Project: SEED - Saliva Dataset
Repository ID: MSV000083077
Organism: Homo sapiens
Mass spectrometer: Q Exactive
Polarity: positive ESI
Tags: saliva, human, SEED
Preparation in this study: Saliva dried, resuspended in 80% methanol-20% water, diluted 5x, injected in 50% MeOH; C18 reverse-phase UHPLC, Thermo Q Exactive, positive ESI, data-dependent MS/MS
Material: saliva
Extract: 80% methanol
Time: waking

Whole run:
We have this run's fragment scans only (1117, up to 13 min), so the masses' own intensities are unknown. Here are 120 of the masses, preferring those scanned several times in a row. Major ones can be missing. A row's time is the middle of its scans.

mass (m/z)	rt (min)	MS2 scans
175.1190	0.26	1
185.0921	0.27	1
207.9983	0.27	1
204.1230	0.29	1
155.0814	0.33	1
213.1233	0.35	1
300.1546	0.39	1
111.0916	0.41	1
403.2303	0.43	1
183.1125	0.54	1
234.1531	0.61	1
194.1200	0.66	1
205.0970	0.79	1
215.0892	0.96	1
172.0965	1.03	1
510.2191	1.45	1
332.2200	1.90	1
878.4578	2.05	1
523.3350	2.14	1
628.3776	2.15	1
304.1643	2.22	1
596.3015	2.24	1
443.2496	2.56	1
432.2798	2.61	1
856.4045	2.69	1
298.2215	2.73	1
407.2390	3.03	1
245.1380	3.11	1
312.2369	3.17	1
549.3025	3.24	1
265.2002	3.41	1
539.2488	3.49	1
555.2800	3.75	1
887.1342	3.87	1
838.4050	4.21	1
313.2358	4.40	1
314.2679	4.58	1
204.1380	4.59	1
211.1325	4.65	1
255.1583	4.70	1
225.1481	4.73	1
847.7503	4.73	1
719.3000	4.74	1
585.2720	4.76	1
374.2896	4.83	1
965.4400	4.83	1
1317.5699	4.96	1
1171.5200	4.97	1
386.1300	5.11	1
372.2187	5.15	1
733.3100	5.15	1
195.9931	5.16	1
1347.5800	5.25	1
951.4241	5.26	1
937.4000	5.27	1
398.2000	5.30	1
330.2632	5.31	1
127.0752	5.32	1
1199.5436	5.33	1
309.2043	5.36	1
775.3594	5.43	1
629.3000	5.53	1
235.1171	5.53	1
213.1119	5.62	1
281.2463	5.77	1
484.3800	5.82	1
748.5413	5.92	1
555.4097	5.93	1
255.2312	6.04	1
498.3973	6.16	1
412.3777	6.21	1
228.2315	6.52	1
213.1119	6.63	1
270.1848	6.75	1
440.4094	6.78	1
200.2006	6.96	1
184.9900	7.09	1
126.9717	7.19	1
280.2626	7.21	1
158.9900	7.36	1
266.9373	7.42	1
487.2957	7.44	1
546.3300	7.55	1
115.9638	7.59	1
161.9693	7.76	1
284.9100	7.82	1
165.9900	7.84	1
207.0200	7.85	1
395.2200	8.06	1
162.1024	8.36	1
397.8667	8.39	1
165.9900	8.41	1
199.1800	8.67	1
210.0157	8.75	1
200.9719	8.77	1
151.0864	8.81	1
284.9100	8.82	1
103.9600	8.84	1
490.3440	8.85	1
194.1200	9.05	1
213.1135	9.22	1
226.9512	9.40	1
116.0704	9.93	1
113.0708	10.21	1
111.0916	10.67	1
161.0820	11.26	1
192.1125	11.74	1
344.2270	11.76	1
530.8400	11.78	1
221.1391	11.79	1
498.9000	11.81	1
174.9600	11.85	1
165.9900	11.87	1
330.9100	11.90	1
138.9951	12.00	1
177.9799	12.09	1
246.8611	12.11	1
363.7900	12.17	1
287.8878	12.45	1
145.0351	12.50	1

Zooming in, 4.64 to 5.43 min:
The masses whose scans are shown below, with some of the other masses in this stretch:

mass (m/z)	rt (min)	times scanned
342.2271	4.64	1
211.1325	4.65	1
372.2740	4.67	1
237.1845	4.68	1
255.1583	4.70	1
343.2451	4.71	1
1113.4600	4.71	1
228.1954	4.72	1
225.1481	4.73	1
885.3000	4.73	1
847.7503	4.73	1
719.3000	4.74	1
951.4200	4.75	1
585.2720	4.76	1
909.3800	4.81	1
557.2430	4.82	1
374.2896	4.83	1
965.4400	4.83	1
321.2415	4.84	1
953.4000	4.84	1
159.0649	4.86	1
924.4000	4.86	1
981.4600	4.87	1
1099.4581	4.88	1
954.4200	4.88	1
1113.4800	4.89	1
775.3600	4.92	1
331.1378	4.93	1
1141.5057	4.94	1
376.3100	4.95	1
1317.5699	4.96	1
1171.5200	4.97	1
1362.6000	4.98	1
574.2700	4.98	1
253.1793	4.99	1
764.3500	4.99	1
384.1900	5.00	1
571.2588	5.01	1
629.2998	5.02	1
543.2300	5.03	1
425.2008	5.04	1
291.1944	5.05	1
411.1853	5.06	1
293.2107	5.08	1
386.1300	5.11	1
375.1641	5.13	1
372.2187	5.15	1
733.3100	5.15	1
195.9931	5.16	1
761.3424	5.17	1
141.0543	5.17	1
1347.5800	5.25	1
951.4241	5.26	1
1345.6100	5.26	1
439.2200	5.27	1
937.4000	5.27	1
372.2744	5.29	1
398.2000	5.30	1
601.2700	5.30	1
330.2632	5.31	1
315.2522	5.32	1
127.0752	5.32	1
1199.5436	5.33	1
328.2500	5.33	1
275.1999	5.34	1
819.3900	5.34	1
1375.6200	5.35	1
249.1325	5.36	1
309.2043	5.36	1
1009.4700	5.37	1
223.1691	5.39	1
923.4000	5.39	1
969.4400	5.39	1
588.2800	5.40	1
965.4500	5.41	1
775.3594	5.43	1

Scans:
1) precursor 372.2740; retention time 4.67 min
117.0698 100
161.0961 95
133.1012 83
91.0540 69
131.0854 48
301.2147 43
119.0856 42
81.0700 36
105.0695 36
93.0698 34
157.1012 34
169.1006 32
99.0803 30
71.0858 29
Likely formula C20H34O5 ([M+NH4]+, ion C20H38NO5+).
Peaks: 71.0858 C5H11+ | 81.0700 C6H9+ | 91.0540 C7H7+ | 93.0698 C7H9+ | 99.0803 C6H11O+ | 105.0695 C8H9+ | 117.0698 C9H9+ | 119.0856 C9H11+ | 131.0854 C10H11+ | 133.1012 C10H13+ | 157.1012 C12H13+ | 161.0961 C11H13O+ | 169.1006 C13H13+ | 301.2147 C20H29O2+

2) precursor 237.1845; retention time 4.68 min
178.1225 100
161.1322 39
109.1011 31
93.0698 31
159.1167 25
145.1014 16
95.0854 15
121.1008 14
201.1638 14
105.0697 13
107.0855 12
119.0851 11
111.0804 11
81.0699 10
The ion is C15H25O2+.
Peaks: 81.0699 C6H9+ | 93.0698 C7H9+ | 95.0854 C7H11+ | 105.0697 C8H9+ | 107.0855 C8H11+ | 109.1011 C8H13+ | 111.0804 C7H11O+ | 119.0851 C9H11+ | 121.1008 C9H13+ | 159.1167 C12H15+ | 161.1322 C12H17+ (C3H8O2 lost) | 201.1638 C15H21+ (2 H2O lost)

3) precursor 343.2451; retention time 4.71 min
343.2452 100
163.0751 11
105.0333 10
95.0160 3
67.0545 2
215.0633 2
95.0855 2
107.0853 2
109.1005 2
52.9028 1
Ranked ion formulas (unconfirmed): C19H35O5+ 0.18. Fragments with one fitting formula: 109.1005 C8H13+, 107.0853 C8H11+, 95.0855 C7H11+, 67.0545 C5H7+.

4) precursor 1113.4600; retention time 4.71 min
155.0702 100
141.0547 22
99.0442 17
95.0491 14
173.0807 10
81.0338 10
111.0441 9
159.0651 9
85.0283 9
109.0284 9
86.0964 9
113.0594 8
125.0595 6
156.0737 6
Fragments with one fitting formula: 99.0442 C5H7O2+, 86.0964 C5H12N+, 85.0283 C4H5O2+, 81.0338 C5H5O+.

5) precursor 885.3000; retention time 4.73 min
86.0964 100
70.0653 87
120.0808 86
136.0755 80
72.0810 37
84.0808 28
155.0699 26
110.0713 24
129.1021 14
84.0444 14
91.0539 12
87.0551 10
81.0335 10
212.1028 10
Fragments with one fitting formula: 120.0808 C8H10N+, 91.0539 C7H7+, 87.0551 C3H7N2O+, 86.0964 C5H12N+, 84.0808 C5H10N+, 84.0444 C4H6NO+, 72.0810 C4H10N+, 70.0653 C4H8N+.

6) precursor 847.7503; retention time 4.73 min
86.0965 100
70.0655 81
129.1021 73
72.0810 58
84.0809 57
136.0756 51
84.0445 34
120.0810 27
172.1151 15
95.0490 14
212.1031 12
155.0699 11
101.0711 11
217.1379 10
Fragments with one fitting formula: 120.0810 C8H10N+, 101.0711 C4H9N2O+, 86.0965 C5H12N+, 84.0809 C5H10N+, 84.0445 C4H6NO+, 72.0810 C4H10N+, 70.0655 C4H8N+.

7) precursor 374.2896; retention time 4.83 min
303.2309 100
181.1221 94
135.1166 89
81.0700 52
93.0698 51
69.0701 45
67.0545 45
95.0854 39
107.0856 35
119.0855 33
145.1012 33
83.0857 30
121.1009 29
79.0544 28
Likely formula C20H36O5 ([M+NH4]+, ion C20H40NO5+).
Peaks: 67.0545 C5H7+ | 69.0701 C5H9+ | 79.0544 C6H7+ | 81.0700 C6H9+ | 83.0857 C6H11+ | 93.0698 C7H9+ | 95.0854 C7H11+ | 107.0856 C8H11+ | 119.0855 C9H11+ | 121.1009 C9H13+ | 135.1166 C10H15+ | 145.1012 C11H13+ | 181.1221 C11H17O2+ | 303.2309 C20H31O2+

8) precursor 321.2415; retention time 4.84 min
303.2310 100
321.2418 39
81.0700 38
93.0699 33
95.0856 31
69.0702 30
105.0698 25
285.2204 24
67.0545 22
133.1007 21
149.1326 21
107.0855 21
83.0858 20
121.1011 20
Elutes with scan 7, and together they fit one molecule, C20H36O5, as [M+NH4]+ there and [M+H-2H2O]+ here. So this ion is probably C20H33O3+.
Peaks: 67.0545 C5H7+ | 69.0702 C5H9+ | 81.0700 C6H9+ | 83.0858 C6H11+ | 93.0699 C7H9+ | 95.0856 C7H11+ | 105.0698 C8H9+ | 107.0855 C8H11+ | 121.1011 C9H13+ | 133.1007 C10H13+ | 149.1326 C11H17+ | 285.2204 C20H29O+ (2 H2O lost) | 303.2310 C20H31O2+ (H2O lost) | 321.2418 C20H33O3+ precursor

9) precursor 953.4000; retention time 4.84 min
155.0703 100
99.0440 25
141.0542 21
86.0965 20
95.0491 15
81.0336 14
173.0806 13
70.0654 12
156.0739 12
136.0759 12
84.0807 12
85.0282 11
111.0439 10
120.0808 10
Fragments with one fitting formula: 136.0759 C8H10NO+, 120.0808 C8H10N+, 86.0965 C5H12N+, 85.0282 C4H5O2+, 84.0807 C5H10N+, 81.0336 C5H5O+, 70.0654 C4H8N+.

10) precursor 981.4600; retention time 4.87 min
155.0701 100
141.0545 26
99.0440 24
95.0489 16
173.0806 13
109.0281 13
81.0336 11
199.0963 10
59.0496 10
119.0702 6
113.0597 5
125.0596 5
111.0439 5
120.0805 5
Fragments with one fitting formula: 119.0702 C5H11O3+, 81.0336 C5H5O+, 59.0496 C3H7O+.

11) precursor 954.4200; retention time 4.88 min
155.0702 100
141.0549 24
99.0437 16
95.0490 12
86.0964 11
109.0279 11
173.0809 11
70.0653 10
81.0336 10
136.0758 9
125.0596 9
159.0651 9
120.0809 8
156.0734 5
Fragments with one fitting formula: 141.0549 C7H9O3+, 136.0758 C8H10NO+, 120.0809 C8H10N+, 86.0964 C5H12N+, 81.0336 C5H5O+, 70.0653 C4H8N+.

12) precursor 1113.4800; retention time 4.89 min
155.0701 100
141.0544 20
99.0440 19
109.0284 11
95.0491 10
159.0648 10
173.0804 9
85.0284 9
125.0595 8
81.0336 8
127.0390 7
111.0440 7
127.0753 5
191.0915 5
The ion is C46H81O30+. This ion alone may not settle the call.
Peaks: 81.0336 C5H5O+ | 85.0284 C4H5O2+ | 95.0491 C6H7O+ | 99.0440 C5H7O2+ | 109.0284 C6H5O2+ | 111.0440 C6H7O2+ | 125.0595 C7H9O2+ | 127.0390 C6H7O3+ | 127.0753 C7H11O2+ | 141.0544 C7H9O3+ | 155.0701 C8H11O3+ | 159.0648 C7H11O4+ | 173.0804 C8H13O4+ | 191.0915 C8H15O5+

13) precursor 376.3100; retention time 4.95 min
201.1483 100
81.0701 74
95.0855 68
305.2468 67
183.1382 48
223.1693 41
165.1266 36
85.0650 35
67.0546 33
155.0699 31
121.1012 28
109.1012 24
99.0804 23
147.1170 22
Fragments with one fitting formula: 147.1170 C11H15+, 121.1012 C9H13+, 109.1012 C8H13+, 95.0855 C7H11+, 85.0650 C5H9O+, 81.0701 C6H9+, 67.0546 C5H7+.

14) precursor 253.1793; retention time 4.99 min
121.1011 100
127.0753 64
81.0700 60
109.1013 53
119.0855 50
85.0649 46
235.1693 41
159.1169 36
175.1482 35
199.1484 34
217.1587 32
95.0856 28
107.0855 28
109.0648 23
Likely formula C15H24O3 ([M+H]+, ion C15H25O3+).
Peaks: 81.0700 C6H9+ | 85.0649 C5H9O+ | 95.0856 C7H11+ | 107.0855 C8H11+ | 109.0648 C7H9O+ | 109.1013 C8H13+ | 119.0855 C9H11+ | 121.1011 C9H13+ | 127.0753 C7H11O2+ | 159.1169 C12H15+ | 175.1482 C13H19+ (C2H6O3 lost) | 199.1484 C15H19+ (3 H2O lost) | 217.1587 C15H21O+ (2 H2O lost) | 235.1693 C15H23O2+ (H2O lost)
Chance of each structure for C15H24O3 [M+H]+: tricinonoic acid, C=C(C=CC(CCC(C)=O)C(C)C)CCC(=O)O: 0.15 | 7-methylidene-10-oxo-4-propan-2-ylundec-5-enoic acid, C=C(C=CC(CCC(=O)O)C(C)C)CCC(C)=O: 0.08 | something else: 0.77

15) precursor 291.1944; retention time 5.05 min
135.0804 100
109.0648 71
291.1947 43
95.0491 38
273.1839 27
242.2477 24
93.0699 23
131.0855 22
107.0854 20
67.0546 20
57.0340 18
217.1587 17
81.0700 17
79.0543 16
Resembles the [M+H-H2O]+ spectrum of FA 18:3;O2 (m/z 293.2111); the precursor differs by -H2. Ion formula C18H27O3+. Treat the relationship as a lead only.
Peaks: 57.0340 C3H5O+ | 67.0546 C5H7+ | 79.0543 C6H7+ | 81.0700 C6H9+ | 93.0699 C7H9+ | 95.0491 C6H7O+ | 107.0854 C8H11+ | 109.0648 C7H9O+ | 131.0855 C10H11+ | 135.0804 C9H11O+ | 273.1839 C18H25O2+ (H2O lost) | 291.1947 C18H27O3+ precursor

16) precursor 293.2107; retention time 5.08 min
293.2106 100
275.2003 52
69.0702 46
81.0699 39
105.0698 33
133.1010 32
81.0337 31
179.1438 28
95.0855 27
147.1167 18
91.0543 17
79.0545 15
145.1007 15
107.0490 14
The ion is C18H29O3+. Likely class: Fatty Acyls.
Peaks: 69.0702 C5H9+ | 79.0545 C6H7+ | 81.0337 C5H5O+ | 81.0699 C6H9+ | 91.0543 C7H7+ | 95.0855 C7H11+ | 105.0698 C8H9+ | 107.0490 C7H7O+ | 133.1010 C10H13+ | 145.1007 C11H13+ | 147.1167 C11H15+ | 179.1438 C12H19O+ | 275.2003 C18H27O2+ (H2O lost) | 293.2106 C18H29O3+ precursor

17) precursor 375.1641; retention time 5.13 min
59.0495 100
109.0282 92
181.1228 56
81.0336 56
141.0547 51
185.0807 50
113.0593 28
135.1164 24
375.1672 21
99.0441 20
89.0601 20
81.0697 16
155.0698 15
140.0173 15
Best ion formula, uncertain: C17H27O9+.
Peaks: 59.0495 C3H7O+ | 81.0336 C5H5O+ | 81.0697 C6H9+ | 89.0601 C4H9O2+ | 99.0441 C5H7O2+ | 109.0282 C6H5O2+ | 113.0593 C6H9O2+ | 135.1164 C10H15+ | 141.0547 C7H9O3+ | 155.0698 C8H11O3+ | 181.1228 C11H17O2+ | 185.0807 C9H13O4+ | 375.1672 C17H27O9+ precursor

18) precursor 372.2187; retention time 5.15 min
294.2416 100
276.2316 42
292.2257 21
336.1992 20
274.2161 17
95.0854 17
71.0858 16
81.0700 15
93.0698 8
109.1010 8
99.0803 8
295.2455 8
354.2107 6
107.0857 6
The ion is C19H34NO4S+.
Peaks: 71.0858 C5H11+ | 81.0700 C6H9+ | 93.0698 C7H9+ | 95.0854 C7H11+ | 99.0803 C6H11O+ | 107.0857 C8H11+ | 109.1010 C8H13+ | 274.2161 C18H28NO+ | 276.2316 C18H30NO+ (CH4O3S lost) | 292.2257 C18H30NO2+ (CH4O2S lost) | 294.2416 C18H32NO2+ (CH2O2S lost) | 336.1992 C19H30NO2S+ (2 H2O lost) | 354.2107 C19H32NO3S+ (H2O lost)

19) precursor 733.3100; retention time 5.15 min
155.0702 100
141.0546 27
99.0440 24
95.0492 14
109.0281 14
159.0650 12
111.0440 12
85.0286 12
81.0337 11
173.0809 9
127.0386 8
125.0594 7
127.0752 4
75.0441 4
Best formula C30H52O20 as [M+H]+; not identified further.
Peaks: 81.0337 C5H5O+ | 85.0286 C4H5O2+ | 95.0492 C6H7O+ | 99.0440 C5H7O2+ | 109.0281 C6H5O2+ | 111.0440 C6H7O2+ | 125.0594 C7H9O2+ | 127.0386 C6H7O3+ | 141.0546 C7H9O3+ | 155.0702 C8H11O3+ | 159.0650 C7H11O4+ | 173.0809 C8H13O4+

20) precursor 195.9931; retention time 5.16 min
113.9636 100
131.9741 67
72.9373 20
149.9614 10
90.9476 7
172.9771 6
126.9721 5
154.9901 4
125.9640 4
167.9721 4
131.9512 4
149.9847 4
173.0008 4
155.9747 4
Reads as inorganic or metal-containing ion.

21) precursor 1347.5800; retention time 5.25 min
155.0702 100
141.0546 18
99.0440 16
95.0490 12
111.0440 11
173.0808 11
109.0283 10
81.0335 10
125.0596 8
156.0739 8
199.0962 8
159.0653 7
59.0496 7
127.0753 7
Fragments with one fitting formula: 59.0496 C3H7O+.

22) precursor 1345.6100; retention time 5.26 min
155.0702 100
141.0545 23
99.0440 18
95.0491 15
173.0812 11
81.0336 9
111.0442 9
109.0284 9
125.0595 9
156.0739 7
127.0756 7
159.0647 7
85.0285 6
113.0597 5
Fragments with one fitting formula: 127.0756 C7H11O2+, 111.0442 C6H7O2+, 85.0285 C4H5O2+.

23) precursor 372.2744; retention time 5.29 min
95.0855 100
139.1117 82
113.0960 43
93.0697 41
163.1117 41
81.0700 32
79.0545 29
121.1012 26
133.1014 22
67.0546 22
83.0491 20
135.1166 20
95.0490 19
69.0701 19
Likely formula C20H34O5 ([M+NH4]+, ion C20H38NO5+).
Peaks: 67.0546 C5H7+ | 69.0701 C5H9+ | 79.0545 C6H7+ | 81.0700 C6H9+ | 83.0491 C5H7O+ | 93.0697 C7H9+ | 95.0490 C6H7O+ | 95.0855 C7H11+ | 113.0960 C7H13O+ | 121.1012 C9H13+ | 133.1014 C10H13+ | 135.1166 C10H15+ | 139.1117 C9H15O+ | 163.1117 C11H15O+

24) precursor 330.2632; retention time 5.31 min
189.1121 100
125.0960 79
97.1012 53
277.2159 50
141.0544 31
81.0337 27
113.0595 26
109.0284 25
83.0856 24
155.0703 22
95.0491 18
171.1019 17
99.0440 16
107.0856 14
Likely formula C18H32O4 ([M+NH4]+, ion C18H36NO4+).
Peaks: 81.0337 C5H5O+ | 83.0856 C6H11+ | 95.0491 C6H7O+ | 97.1012 C7H13+ | 99.0440 C5H7O2+ | 107.0856 C8H11+ | 109.0284 C6H5O2+ | 113.0595 C6H9O2+ | 125.0960 C8H13O+ | 141.0544 C7H9O3+ | 155.0703 C8H11O3+ | 171.1019 C9H15O3+ | 189.1121 C9H17O4+ | 277.2159 C18H29O2+ (2 H2O + NH3 lost)

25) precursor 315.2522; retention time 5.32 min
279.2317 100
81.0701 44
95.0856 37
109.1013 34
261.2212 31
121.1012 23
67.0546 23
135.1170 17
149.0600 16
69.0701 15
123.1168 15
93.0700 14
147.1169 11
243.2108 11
Likely formula C18H34O4 ([M+H]+, ion C18H35O4+).
Peaks: 67.0546 C5H7+ | 69.0701 C5H9+ | 81.0701 C6H9+ | 93.0700 C7H9+ | 95.0856 C7H11+ | 109.1013 C8H13+ | 121.1012 C9H13+ | 123.1168 C9H15+ | 135.1170 C10H15+ | 147.1169 C11H15+ | 243.2108 C18H27+ | 261.2212 C18H29O+ (3 H2O lost) | 279.2317 C18H31O2+ (2 H2O lost)
Chance of each structure for C18H34O4 [M+H]+: 18-hydroxy-(9,10)-epoxy-octadecanoate, O=C(O)CCCCCCCC1OC1CCCCCCCCO: 0.10 | something else: 0.90

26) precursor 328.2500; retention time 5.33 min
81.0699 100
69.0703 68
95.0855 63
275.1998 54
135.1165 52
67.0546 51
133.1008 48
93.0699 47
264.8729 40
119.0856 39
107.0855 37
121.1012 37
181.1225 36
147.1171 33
Likely formula C18H30O4 ([M+NH4]+, ion C18H34NO4+).
Peaks: 67.0546 C5H7+ | 69.0703 C5H9+ | 81.0699 C6H9+ | 93.0699 C7H9+ | 95.0855 C7H11+ | 107.0855 C8H11+ | 119.0856 C9H11+ | 121.1012 C9H13+ | 133.1008 C10H13+ | 135.1165 C10H15+ | 147.1171 C11H15+ | 181.1225 C11H17O2+ | 275.1998 C18H27O2+ (2 H2O + NH3 lost)

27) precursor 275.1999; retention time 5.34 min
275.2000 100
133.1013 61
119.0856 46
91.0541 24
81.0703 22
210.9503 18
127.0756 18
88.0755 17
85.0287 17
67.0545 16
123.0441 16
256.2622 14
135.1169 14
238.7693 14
The ion is C18H27O2+.
Peaks: 67.0545 C5H7+ | 81.0703 C6H9+ | 85.0287 C4H5O2+ | 91.0541 C7H7+ | 119.0856 C9H11+ | 123.0441 C7H7O2+ | 127.0756 C7H11O2+ | 133.1013 C10H13+ | 135.1169 C10H15+ | 275.2000 C18H27O2+ precursor

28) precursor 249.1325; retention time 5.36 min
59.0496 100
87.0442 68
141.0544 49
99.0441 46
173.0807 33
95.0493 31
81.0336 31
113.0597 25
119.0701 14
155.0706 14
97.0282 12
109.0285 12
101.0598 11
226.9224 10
Best ion formula, uncertain: C11H21O6+.
Peaks: 59.0496 C3H7O+ | 81.0336 C5H5O+ | 87.0442 C4H7O2+ | 95.0493 C6H7O+ | 97.0282 C5H5O2+ | 99.0441 C5H7O2+ | 101.0598 C5H9O2+ | 109.0285 C6H5O2+ | 113.0597 C6H9O2+ | 119.0701 C5H11O3+ | 155.0706 C8H11O3+ | 173.0807 C8H13O4+ (C3H8O2 lost)

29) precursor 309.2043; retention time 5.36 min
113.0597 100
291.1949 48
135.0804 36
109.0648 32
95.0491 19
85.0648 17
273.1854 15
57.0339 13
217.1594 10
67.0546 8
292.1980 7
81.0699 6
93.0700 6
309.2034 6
The ion is C18H29O4+.
Peaks: 57.0339 C3H5O+ | 67.0546 C5H7+ | 81.0699 C6H9+ | 85.0648 C5H9O+ | 93.0700 C7H9+ | 95.0491 C6H7O+ | 109.0648 C7H9O+ | 113.0597 C6H9O2+ | 135.0804 C9H11O+ | 217.1594 C15H21O+ (C3H8O3 lost) | 273.1854 C18H25O2+ (2 H2O lost) | 291.1949 C18H27O3+ (H2O lost) | 309.2034 C18H29O4+ precursor

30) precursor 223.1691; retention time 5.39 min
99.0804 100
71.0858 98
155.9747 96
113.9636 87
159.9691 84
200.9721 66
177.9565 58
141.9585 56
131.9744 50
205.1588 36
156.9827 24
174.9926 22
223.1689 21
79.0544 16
The ion is C14H23O2+. Much of the strong signal is not assigned to this ion.

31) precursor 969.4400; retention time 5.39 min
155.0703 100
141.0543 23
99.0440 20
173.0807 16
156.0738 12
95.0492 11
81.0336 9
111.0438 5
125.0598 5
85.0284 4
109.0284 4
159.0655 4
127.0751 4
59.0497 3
Fragments with one fitting formula: 125.0598 C7H9O2+, 81.0336 C5H5O+.

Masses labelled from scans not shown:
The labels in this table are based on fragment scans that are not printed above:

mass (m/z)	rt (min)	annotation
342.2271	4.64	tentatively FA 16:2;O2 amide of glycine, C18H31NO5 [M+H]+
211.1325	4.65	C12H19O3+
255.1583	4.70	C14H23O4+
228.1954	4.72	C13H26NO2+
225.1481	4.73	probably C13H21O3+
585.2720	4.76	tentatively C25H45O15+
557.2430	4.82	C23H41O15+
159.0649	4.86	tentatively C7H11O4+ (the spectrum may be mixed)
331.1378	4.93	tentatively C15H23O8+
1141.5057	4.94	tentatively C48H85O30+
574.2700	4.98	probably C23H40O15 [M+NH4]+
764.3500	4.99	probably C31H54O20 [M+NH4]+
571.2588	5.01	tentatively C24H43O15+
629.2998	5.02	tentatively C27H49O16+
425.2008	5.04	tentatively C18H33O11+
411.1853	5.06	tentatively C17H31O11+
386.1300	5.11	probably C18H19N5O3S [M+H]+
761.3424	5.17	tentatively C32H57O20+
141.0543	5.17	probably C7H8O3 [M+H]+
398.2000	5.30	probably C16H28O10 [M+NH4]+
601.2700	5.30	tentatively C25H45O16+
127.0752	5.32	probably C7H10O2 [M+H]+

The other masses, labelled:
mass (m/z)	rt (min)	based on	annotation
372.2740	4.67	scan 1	probably C20H34O5 [M+NH4]+
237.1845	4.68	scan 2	C15H25O2+
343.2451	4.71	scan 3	unknown
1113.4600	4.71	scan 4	unknown
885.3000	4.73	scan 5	unknown
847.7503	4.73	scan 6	unknown
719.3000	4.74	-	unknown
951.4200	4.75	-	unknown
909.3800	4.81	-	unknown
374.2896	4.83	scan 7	probably C20H36O5 [M+NH4]+
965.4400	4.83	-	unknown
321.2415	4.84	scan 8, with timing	probably [M+H-2H2O]+ of the molecule that gives 374.2896 (C20H36O5)
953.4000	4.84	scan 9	unknown
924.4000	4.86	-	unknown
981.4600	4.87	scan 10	unknown
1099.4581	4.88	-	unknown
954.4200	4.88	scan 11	unknown
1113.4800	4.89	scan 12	probably C46H81O30+
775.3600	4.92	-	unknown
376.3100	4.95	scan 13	unknown
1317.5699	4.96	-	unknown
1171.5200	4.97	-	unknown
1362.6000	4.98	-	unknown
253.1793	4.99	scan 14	probably C15H24O3 [M+H]+
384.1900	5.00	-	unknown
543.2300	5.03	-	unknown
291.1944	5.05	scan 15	C18H27O3+
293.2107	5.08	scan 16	C18H29O3+
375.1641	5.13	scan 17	tentatively C17H27O9+
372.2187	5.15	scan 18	C19H34NO4S+
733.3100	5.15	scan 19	probably C30H52O20 [M+H]+
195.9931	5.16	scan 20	probably an inorganic or metal-containing ion
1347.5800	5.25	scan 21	unknown
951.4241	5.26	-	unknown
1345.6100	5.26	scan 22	unknown
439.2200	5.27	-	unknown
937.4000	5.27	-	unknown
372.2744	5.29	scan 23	probably C20H34O5 [M+NH4]+
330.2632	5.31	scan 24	probably C18H32O4 [M+NH4]+
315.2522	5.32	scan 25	probably C18H34O4 [M+H]+
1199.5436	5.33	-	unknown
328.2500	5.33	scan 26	probably C18H30O4 [M+NH4]+
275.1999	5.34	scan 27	C18H27O2+
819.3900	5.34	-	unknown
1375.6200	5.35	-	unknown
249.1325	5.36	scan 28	tentatively C11H21O6+
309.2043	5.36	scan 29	C18H29O4+
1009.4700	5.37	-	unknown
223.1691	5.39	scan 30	probably C14H23O2+ (the spectrum may be mixed)
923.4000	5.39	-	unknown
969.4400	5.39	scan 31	unknown
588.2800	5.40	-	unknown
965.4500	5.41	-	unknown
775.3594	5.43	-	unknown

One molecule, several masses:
- At 4.83 min, 2 masses probably come from one molecule, C20H36O5: 374.2896 [M+NH4]+ and 321.2415 [M+H-2H2O]+.